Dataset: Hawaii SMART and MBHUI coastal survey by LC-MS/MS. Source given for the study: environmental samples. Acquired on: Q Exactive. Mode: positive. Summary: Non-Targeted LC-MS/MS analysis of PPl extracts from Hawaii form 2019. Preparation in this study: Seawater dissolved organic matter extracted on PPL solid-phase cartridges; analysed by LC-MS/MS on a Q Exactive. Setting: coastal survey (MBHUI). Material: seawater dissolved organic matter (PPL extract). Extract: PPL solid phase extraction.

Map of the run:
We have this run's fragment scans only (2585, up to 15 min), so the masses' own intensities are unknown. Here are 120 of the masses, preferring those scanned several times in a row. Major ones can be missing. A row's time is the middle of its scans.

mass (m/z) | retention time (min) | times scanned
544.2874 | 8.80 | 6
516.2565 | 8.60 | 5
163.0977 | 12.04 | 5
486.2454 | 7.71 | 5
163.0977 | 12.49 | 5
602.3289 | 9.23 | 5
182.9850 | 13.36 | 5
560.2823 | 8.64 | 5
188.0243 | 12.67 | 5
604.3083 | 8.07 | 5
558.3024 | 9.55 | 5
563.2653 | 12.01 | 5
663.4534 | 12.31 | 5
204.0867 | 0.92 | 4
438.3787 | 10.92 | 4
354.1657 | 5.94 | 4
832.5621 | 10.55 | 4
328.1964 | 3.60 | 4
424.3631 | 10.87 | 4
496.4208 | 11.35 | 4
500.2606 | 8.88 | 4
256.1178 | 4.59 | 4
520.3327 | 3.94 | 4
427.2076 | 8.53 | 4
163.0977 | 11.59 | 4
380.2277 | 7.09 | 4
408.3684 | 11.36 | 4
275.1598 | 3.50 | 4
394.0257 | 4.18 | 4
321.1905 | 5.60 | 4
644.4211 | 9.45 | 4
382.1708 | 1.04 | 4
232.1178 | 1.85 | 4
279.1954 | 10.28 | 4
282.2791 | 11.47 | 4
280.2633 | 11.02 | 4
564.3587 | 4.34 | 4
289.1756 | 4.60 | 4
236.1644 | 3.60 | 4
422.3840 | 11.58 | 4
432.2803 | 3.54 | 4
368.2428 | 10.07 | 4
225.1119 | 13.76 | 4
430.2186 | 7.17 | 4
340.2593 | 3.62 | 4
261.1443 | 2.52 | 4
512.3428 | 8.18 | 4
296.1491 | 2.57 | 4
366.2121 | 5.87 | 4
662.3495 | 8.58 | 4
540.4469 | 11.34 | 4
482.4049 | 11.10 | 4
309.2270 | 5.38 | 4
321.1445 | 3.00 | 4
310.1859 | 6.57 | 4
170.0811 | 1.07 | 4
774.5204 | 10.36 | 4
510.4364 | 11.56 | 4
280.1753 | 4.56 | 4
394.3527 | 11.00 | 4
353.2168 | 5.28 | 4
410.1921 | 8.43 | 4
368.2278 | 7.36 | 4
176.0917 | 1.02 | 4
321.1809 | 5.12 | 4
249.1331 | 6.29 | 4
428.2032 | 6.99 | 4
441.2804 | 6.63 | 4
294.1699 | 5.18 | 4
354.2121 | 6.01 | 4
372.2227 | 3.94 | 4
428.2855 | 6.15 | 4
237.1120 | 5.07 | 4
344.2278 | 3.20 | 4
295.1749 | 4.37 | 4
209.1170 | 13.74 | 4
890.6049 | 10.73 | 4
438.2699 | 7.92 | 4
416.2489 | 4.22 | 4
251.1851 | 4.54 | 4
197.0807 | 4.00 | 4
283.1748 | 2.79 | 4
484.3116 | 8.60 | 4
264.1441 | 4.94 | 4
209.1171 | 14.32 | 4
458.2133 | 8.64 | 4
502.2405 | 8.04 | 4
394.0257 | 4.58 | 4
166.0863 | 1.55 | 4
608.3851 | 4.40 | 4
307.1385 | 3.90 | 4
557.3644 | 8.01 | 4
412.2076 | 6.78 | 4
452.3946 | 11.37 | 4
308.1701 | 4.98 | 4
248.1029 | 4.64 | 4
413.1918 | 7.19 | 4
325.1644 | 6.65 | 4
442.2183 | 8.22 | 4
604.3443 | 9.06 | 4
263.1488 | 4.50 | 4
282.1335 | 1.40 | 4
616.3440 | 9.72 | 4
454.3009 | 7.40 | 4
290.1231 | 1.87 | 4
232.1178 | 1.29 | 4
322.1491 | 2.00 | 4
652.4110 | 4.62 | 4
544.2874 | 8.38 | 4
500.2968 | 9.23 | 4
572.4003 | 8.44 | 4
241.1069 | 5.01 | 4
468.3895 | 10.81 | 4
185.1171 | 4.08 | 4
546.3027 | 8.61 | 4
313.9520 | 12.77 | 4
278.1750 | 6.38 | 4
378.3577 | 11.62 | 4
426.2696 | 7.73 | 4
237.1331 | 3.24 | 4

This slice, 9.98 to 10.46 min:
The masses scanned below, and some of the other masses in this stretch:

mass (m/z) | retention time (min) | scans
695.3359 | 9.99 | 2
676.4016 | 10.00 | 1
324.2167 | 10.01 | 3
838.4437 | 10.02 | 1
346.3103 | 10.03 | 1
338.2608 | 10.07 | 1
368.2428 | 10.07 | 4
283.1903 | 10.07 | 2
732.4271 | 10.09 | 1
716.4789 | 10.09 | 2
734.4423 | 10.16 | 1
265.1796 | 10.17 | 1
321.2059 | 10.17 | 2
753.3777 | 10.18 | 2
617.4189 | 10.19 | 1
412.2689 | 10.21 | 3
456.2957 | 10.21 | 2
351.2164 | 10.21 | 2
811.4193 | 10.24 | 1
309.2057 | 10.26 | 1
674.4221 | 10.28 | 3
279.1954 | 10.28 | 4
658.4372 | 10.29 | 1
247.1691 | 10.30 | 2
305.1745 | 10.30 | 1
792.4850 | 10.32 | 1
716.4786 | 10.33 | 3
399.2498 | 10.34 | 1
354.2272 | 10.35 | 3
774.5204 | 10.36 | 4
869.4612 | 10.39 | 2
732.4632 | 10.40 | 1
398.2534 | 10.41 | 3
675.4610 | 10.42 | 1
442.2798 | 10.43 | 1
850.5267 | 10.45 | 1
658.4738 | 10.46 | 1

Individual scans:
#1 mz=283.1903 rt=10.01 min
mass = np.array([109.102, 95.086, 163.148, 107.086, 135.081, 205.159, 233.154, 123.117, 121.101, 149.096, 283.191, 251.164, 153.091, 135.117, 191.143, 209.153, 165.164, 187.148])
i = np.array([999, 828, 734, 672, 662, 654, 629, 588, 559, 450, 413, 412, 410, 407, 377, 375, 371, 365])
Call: C16H27O4+; most likely C16H26O4 as [M+H]+. No structure assigned.
Assigned peaks: m/z 95.086 C7H11+; m/z 107.086 C8H11+; m/z 109.102 C8H13+; m/z 121.101 C9H13+; m/z 123.117 C9H15+; m/z 135.081 C9H11O+; m/z 135.117 C10H15+; m/z 149.096 C10H13O+; m/z 153.091 C9H13O2+; m/z 163.148 C12H19+; m/z 165.164 C12H21+; m/z 187.148 C14H19+; m/z 191.143 C13H19O+ (loss of C3H8O3); m/z 205.159 C14H21O+ (loss of C2H6O3); m/z 233.154 C15H21O2+; m/z 251.164 C15H23O3+ (loss of CH4O); m/z 283.191 precursor

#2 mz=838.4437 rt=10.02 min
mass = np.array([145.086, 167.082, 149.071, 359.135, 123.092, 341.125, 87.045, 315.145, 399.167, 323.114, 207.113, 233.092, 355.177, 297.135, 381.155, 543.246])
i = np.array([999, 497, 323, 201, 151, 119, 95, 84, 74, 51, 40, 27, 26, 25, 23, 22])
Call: Small ions: 167.082 C8H11N2O2+, 149.071 C8H9N2O+, 145.086 C7H13O3+, 123.092 C7H11N2+, 87.045 C4H7O2+. Formula: undetermined. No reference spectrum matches.

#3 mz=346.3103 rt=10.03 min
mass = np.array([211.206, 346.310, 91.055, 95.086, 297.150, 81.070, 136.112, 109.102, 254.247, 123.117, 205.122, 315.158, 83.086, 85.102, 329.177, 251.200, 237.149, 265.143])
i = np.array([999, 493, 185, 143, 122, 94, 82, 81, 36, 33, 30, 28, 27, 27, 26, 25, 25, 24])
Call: C23H40NO+; most likely C23H40NO as [M]+. No structure assigned. Likely class: Benzene and substituted derivatives.
Candidates for C23H40NO [M]+, with the chance of each: CCCCCCCCCCC(=O)CCC[N+](C)(C)Cc1ccccc1 (in silico): 0.17; something else: 0.83
Assigned peaks: m/z 81.070 C6H9+; m/z 91.055 C7H7+; m/z 95.086 C7H11+; m/z 109.102 C8H13+; m/z 136.112 C9H14N+; m/z 211.206 C14H27O+; m/z 346.310 precursor

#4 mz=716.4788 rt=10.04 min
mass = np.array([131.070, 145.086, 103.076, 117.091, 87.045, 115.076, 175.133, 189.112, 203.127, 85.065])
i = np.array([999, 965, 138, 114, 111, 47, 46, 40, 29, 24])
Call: C34H70NO14+; most likely C34H66O14 as [M+NH4]+. No structure assigned.
Assigned peaks: m/z 87.045 C4H7O2+; m/z 103.076 C5H11O2+; m/z 115.076 C6H11O2+; m/z 117.091 C6H13O2+; m/z 131.070 C6H11O3+; m/z 145.086 C7H13O3+; m/z 175.133 C9H19O3+

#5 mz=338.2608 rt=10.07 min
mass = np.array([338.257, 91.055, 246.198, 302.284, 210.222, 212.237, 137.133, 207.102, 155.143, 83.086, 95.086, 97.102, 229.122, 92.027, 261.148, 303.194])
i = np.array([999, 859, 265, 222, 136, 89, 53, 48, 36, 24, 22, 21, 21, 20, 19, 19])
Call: Precursor loses HCl to 302.284. Small ions: 137.133 C10H17+, 91.055 C7H7+. Formula: undetermined. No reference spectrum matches.

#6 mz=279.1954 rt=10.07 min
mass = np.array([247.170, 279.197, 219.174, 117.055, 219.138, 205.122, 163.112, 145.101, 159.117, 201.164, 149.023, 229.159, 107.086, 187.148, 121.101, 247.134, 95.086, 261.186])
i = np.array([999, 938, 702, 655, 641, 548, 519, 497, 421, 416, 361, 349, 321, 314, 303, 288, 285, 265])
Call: Ion formula C17H27O3+; adduct and structure open.
Assigned peaks: m/z 95.086 C7H11+; m/z 107.086 C8H11+; m/z 117.055 C5H9O3+; m/z 121.101 C9H13+; m/z 145.101 C11H13+; m/z 159.117 C12H15+; m/z 163.112 C11H15O+; m/z 187.148 C14H19+ (loss of C3H8O3); m/z 201.164 C15H21+ (loss of C2H6O3); m/z 205.122 C13H17O2+ (loss of C4H10O); m/z 219.138 C14H19O2+ (loss of C3H8O); m/z 229.159 C16H21O+; m/z 247.170 C16H23O2+ (loss of CH4O); m/z 261.186 C17H25O2+ (loss of H2O); m/z 279.197 precursor

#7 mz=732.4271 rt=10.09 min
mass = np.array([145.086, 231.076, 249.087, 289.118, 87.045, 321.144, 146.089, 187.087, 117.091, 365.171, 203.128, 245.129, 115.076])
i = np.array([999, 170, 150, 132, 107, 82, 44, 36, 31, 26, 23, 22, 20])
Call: Small ions: 145.086 C7H13O3+, 87.045 C4H7O2+. Formula: undetermined. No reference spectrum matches.

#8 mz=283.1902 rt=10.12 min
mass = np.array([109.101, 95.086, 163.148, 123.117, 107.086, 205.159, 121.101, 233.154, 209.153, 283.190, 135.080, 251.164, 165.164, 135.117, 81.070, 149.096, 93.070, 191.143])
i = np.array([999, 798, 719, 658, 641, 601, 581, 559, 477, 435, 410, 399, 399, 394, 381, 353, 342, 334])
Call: C16H27O4+; most likely C16H26O4 as [M+H]+. No structure assigned.
Assigned peaks: m/z 81.070 C6H9+; m/z 93.070 C7H9+; m/z 95.086 C7H11+; m/z 107.086 C8H11+; m/z 109.101 C8H13+; m/z 121.101 C9H13+; m/z 123.117 C9H15+; m/z 135.080 C9H11O+; m/z 135.117 C10H15+; m/z 149.096 C10H13O+; m/z 163.148 C12H19+; m/z 165.164 C12H21+; m/z 191.143 C13H19O+ (loss of C3H8O3); m/z 205.159 C14H21O+ (loss of C2H6O3); m/z 233.154 C15H21O2+; m/z 251.164 C15H23O3+ (loss of CH4O); m/z 283.190 precursor

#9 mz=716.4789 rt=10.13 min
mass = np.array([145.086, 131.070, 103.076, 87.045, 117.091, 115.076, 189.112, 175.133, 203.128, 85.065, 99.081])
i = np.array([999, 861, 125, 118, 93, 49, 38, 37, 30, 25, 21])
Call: C34H70NO14+; most likely C34H66O14 as [M+NH4]+. No structure assigned.
Assigned peaks: m/z 87.045 C4H7O2+; m/z 103.076 C5H11O2+; m/z 115.076 C6H11O2+; m/z 117.091 C6H13O2+; m/z 131.070 C6H11O3+; m/z 145.086 C7H13O3+

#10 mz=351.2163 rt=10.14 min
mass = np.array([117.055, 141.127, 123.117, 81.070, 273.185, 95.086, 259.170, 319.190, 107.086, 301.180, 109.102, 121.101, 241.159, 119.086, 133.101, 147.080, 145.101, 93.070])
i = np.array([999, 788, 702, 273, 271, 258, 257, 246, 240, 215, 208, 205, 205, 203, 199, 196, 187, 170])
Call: C20H31O5+; most likely C20H30O5 as [M+H]+. No structure assigned.
Assigned peaks: m/z 81.070 C6H9+; m/z 93.070 C7H9+; m/z 95.086 C7H11+; m/z 107.086 C8H11+; m/z 109.102 C8H13+; m/z 117.055 C5H9O3+; m/z 119.086 C9H11+; m/z 121.101 C9H13+; m/z 123.117 C9H15+; m/z 133.101 C10H13+; m/z 141.127 C9H17O+; m/z 145.101 C11H13+; m/z 147.080 C10H11O+; m/z 241.159 C17H21O+; m/z 259.170 C17H23O2+ (loss of C3H8O3); m/z 273.185 C18H25O2+ (loss of C2H6O3); m/z 301.180 C19H25O3+

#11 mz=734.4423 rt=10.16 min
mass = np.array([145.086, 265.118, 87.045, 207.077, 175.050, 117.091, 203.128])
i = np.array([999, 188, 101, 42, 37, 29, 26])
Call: Small ions: 145.086 C7H13O3+, 87.045 C4H7O2+. Formula: undetermined. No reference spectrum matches.

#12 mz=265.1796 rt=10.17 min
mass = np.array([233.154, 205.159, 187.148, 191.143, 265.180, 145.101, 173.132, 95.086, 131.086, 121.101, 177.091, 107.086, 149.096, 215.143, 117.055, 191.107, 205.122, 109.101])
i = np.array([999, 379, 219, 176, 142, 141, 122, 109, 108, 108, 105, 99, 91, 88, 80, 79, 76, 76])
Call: C16H25O3+; most likely C16H24O3 as [M+H]+. No structure assigned.
Assigned peaks: m/z 95.086 C7H11+; m/z 107.086 C8H11+; m/z 109.101 C8H13+; m/z 117.055 C5H9O3+; m/z 121.101 C9H13+; m/z 131.086 C10H11+; m/z 145.101 C11H13+; m/z 149.096 C10H13O+; m/z 173.132 C13H17+ (loss of C3H8O3); m/z 177.091 C11H13O2+ (loss of C5H12O); m/z 187.148 C14H19+ (loss of C2H6O3); m/z 191.107 C12H15O2+ (loss of C4H10O); m/z 191.143 C13H19O+ (loss of C3H6O2); m/z 205.122 C13H17O2+ (loss of C3H8O); m/z 205.159 C14H21O+ (loss of C2H4O2); m/z 215.143 C15H19O+; m/z 233.154 C15H21O2+ (loss of CH4O); m/z 265.180 precursor

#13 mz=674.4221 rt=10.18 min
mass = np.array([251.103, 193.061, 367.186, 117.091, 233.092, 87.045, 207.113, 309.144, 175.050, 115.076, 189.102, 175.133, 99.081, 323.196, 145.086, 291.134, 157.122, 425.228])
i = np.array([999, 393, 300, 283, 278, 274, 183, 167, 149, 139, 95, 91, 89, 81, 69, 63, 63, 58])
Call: Small ions: 157.122 C9H17O2+, 145.086 C7H13O3+, 117.091 C6H13O2+, 115.076 C6H11O2+, 99.081 C6H11O+, 87.045 C4H7O2+. Formula: undetermined. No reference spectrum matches.

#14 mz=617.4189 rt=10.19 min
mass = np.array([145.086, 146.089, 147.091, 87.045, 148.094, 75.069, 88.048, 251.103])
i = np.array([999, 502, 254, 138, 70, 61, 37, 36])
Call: Small ions: 145.086 C7H13O3+, 87.045 C4H7O2+. Formula: undetermined. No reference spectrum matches.

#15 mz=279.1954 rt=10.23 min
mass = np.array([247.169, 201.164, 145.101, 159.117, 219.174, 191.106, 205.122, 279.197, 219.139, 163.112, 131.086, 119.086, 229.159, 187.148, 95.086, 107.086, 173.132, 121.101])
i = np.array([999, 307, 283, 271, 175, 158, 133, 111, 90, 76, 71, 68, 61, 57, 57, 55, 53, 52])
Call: Ion formula C17H27O3+; adduct and structure open.

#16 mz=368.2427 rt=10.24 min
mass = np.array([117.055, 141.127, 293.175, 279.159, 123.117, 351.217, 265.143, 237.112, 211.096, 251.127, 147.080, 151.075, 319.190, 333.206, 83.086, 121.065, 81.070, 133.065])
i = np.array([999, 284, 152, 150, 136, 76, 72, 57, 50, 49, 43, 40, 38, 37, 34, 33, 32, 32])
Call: C20H34NO5+; most likely C20H30O5 as [M+NH4]+. No structure assigned.
Assigned peaks: m/z 117.055 C5H9O3+; m/z 123.117 C9H15+; m/z 141.127 C9H17O+; m/z 147.080 C10H11O+; m/z 151.075 C9H11O2+; m/z 211.096 C11H15O4+; m/z 237.112 C13H17O4+; m/z 279.159 C16H23O4+ (loss of C4H11NO); m/z 351.217 C20H31O5+ (loss of NH3)

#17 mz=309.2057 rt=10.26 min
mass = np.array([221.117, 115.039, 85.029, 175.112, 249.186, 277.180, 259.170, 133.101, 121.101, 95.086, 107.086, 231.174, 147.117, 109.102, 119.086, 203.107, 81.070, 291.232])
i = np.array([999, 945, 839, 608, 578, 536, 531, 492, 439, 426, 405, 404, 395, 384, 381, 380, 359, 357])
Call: Tentative composition C18H29O4+.
Assigned peaks: m/z 81.070 C6H9+; m/z 85.029 C4H5O2+; m/z 95.086 C7H11+; m/z 107.086 C8H11+; m/z 109.102 C8H13+; m/z 115.039 C5H7O3+; m/z 119.086 C9H11+; m/z 121.101 C9H13+; m/z 133.101 C10H13+; m/z 147.117 C11H15+; m/z 175.112 C12H15O+; m/z 231.174 C16H23O+ (loss of C2H6O3); m/z 249.186 C16H25O2+ (loss of C2H4O2); m/z 259.170 C17H23O2+; m/z 277.180 C17H25O3+ (loss of CH4O)

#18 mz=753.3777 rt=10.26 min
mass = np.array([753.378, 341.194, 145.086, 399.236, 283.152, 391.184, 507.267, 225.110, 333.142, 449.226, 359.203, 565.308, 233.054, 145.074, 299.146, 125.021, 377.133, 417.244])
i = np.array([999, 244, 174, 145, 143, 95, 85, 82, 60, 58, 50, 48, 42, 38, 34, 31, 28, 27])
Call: Small ions: 145.086 C7H13O3+. Formula: undetermined. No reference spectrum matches.

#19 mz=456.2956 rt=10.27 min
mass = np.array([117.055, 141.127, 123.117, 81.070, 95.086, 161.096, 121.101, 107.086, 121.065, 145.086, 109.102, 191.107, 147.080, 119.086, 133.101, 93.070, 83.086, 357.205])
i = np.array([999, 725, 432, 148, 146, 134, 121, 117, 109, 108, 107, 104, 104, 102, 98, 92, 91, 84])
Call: C24H42NO7+; most likely C24H38O7 as [M+NH4]+. No structure assigned.
Assigned peaks: m/z 81.070 C6H9+; m/z 83.086 C6H11+; m/z 93.070 C7H9+; m/z 95.086 C7H11+; m/z 107.086 C8H11+; m/z 109.102 C8H13+; m/z 117.055 C5H9O3+; m/z 119.086 C9H11+; m/z 121.065 C8H9O+; m/z 121.101 C9H13+; m/z 123.117 C9H15+; m/z 133.101 C10H13+; m/z 141.127 C9H17O+; m/z 145.086 C7H13O3+; m/z 147.080 C10H11O+; m/z 161.096 C11H13O+; m/z 191.107 C12H15O2+

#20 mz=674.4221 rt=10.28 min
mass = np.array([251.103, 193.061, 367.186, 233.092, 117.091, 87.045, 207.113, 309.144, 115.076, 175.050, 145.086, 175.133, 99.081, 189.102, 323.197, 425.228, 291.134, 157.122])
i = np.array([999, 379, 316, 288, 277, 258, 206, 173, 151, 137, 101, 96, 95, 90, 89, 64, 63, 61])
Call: Small ions: 145.086 C7H13O3+, 117.091 C6H13O2+, 115.076 C6H11O2+, 99.081 C6H11O+, 87.045 C4H7O2+. Formula: undetermined. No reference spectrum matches.

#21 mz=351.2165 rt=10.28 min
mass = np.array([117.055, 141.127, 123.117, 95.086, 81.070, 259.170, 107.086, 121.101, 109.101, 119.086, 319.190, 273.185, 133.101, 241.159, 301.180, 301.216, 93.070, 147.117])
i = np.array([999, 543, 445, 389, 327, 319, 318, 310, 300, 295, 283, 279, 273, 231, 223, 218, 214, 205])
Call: C20H31O5+; most likely C20H30O5 as [M+H]+. No structure assigned.
Assigned peaks: m/z 81.070 C6H9+; m/z 93.070 C7H9+; m/z 95.086 C7H11+; m/z 107.086 C8H11+; m/z 109.101 C8H13+; m/z 117.055 C5H9O3+; m/z 119.086 C9H11+; m/z 121.101 C9H13+; m/z 123.117 C9H15+; m/z 133.101 C10H13+; m/z 141.127 C9H17O+; m/z 147.117 C11H15+; m/z 241.159 C17H21O+; m/z 259.170 C17H23O2+ (loss of C3H8O3); m/z 273.185 C18H25O2+ (loss of C2H6O3); m/z 301.180 C19H25O3+

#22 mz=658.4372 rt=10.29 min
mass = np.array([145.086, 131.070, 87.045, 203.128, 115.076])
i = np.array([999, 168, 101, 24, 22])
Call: C31H64NO13+; most likely C31H60O13 as [M+NH4]+. No structure assigned.
Assigned peaks: m/z 87.045 C4H7O2+; m/z 131.070 C6H11O3+; m/z 145.086 C7H13O3+

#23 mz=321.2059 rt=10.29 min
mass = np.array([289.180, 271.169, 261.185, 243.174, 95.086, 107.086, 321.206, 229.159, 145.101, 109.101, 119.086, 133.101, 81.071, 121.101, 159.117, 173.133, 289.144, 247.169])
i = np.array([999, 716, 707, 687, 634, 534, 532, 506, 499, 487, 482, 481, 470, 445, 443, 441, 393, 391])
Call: Ion formula C19H29O4+; adduct and structure open.
Assigned peaks: m/z 81.071 C6H9+; m/z 95.086 C7H11+; m/z 107.086 C8H11+; m/z 109.101 C8H13+; m/z 119.086 C9H11+; m/z 121.101 C9H13+; m/z 133.101 C10H13+; m/z 145.101 C11H13+; m/z 159.117 C12H15+; m/z 173.133 C13H17+; m/z 229.159 C16H21O+ (loss of C3H8O3); m/z 243.174 C17H23O+ (loss of C2H6O3); m/z 247.169 C16H23O2+ (loss of C3H6O2); m/z 261.185 C17H25O2+ (loss of C2H4O2); m/z 271.169 C18H23O2+; m/z 289.180 C18H25O3+ (loss of CH4O); m/z 321.206 precursor

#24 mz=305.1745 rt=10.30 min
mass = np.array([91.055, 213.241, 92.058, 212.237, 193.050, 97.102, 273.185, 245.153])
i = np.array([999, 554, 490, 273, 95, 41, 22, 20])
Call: Tentative composition C18H25O4+.

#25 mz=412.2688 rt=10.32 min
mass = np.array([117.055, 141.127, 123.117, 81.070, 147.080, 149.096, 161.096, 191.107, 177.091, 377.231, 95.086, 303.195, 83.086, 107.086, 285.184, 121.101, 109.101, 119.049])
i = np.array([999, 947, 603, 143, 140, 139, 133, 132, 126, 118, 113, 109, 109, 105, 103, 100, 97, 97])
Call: C22H38NO6+; most likely C22H34O6 as [M+NH4]+. No structure assigned.
Assigned peaks: m/z 81.070 C6H9+; m/z 83.086 C6H11+; m/z 95.086 C7H11+; m/z 107.086 C8H11+; m/z 109.101 C8H13+; m/z 117.055 C5H9O3+; m/z 119.049 C8H7O+; m/z 121.101 C9H13+; m/z 123.117 C9H15+; m/z 141.127 C9H17O+; m/z 147.080 C10H11O+; m/z 149.096 C10H13O+; m/z 161.096 C11H13O+; m/z 177.091 C11H13O2+; m/z 191.107 C12H15O2+

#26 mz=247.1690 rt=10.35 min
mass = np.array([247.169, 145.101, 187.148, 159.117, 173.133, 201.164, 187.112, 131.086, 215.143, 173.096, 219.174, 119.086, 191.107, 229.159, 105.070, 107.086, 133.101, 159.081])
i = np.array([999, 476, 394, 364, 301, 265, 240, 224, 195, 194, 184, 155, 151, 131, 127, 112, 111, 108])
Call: Ion formula C16H23O2+; adduct and structure open.
Assigned peaks: m/z 105.070 C8H9+; m/z 107.086 C8H11+; m/z 119.086 C9H11+; m/z 131.086 C10H11+; m/z 133.101 C10H13+; m/z 145.101 C11H13+; m/z 159.081 C11H11O+ (loss of C5H12O); m/z 159.117 C12H15+ (loss of C4H8O2); m/z 173.096 C12H13O+ (loss of C4H10O); m/z 173.133 C13H17+ (loss of C3H6O2); m/z 187.112 C13H15O+ (loss of C3H8O); m/z 187.148 C14H19+ (loss of C2H4O2); m/z 191.107 C12H15O2+ (loss of C4H8); m/z 201.164 C15H21+ (loss of CH2O2); m/z 215.143 C15H19O+ (loss of CH4O); m/z 219.174 C15H23O+ (loss of CO); m/z 229.159 C16H21O+ (loss of H2O); m/z 247.169 precursor

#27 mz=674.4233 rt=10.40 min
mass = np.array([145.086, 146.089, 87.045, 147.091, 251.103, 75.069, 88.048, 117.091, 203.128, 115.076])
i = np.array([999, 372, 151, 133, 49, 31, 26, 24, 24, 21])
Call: Small ions: 145.086 C7H13O3+, 87.045 C4H7O2+. Formula: undetermined. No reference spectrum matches.

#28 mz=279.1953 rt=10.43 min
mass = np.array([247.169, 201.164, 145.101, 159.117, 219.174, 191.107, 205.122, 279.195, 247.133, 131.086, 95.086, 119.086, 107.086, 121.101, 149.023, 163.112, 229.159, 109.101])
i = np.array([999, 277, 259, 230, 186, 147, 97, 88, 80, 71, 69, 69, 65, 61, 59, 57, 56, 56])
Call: Ion formula C17H27O3+; adduct and structure open.
Assigned peaks: m/z 95.086 C7H11+; m/z 107.086 C8H11+; m/z 109.101 C8H13+; m/z 119.086 C9H11+; m/z 121.101 C9H13+; m/z 131.086 C10H11+; m/z 145.101 C11H13+; m/z 159.117 C12H15+; m/z 163.112 C11H15O+; m/z 191.107 C12H15O2+ (loss of C5H12O); m/z 201.164 C15H21+ (loss of C2H6O3); m/z 205.122 C13H17O2+ (loss of C4H10O); m/z 219.174 C15H23O+ (loss of C2H4O2); m/z 229.159 C16H21O+; m/z 247.169 C16H23O2+ (loss of CH4O); m/z 279.195 precursor

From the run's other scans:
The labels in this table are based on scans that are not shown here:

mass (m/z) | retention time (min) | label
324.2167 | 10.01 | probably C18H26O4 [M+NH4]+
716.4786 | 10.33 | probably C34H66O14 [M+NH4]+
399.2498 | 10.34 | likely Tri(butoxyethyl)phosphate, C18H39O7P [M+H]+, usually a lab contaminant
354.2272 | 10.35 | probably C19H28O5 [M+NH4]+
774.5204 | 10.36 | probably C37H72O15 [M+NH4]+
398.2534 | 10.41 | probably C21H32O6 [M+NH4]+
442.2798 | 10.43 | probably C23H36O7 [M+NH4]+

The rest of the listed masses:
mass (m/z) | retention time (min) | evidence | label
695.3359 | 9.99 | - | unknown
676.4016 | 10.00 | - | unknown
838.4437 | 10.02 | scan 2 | unknown
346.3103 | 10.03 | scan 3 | probably C23H40NO [M]+
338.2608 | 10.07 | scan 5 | unknown
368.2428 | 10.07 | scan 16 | probably C20H30O5 [M+NH4]+
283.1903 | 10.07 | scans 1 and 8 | probably C16H26O4 [M+H]+
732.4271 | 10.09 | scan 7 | unknown
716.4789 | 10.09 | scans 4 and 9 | probably C34H66O14 [M+NH4]+
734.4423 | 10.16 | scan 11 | unknown
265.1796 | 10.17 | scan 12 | probably C16H24O3 [M+H]+
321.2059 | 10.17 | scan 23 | C19H29O4+
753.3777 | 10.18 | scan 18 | unknown
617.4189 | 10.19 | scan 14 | unknown
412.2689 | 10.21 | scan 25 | probably C22H34O6 [M+NH4]+
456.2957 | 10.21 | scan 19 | probably C24H38O7 [M+NH4]+
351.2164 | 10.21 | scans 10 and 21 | probably C20H30O5 [M+H]+
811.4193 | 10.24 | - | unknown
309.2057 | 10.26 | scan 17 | tentatively C18H29O4+
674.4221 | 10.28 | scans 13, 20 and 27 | unknown
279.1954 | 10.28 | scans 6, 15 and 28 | C17H27O3+
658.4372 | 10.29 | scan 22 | probably C31H60O13 [M+NH4]+
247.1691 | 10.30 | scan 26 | C16H23O2+
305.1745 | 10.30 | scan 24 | tentatively C18H25O4+
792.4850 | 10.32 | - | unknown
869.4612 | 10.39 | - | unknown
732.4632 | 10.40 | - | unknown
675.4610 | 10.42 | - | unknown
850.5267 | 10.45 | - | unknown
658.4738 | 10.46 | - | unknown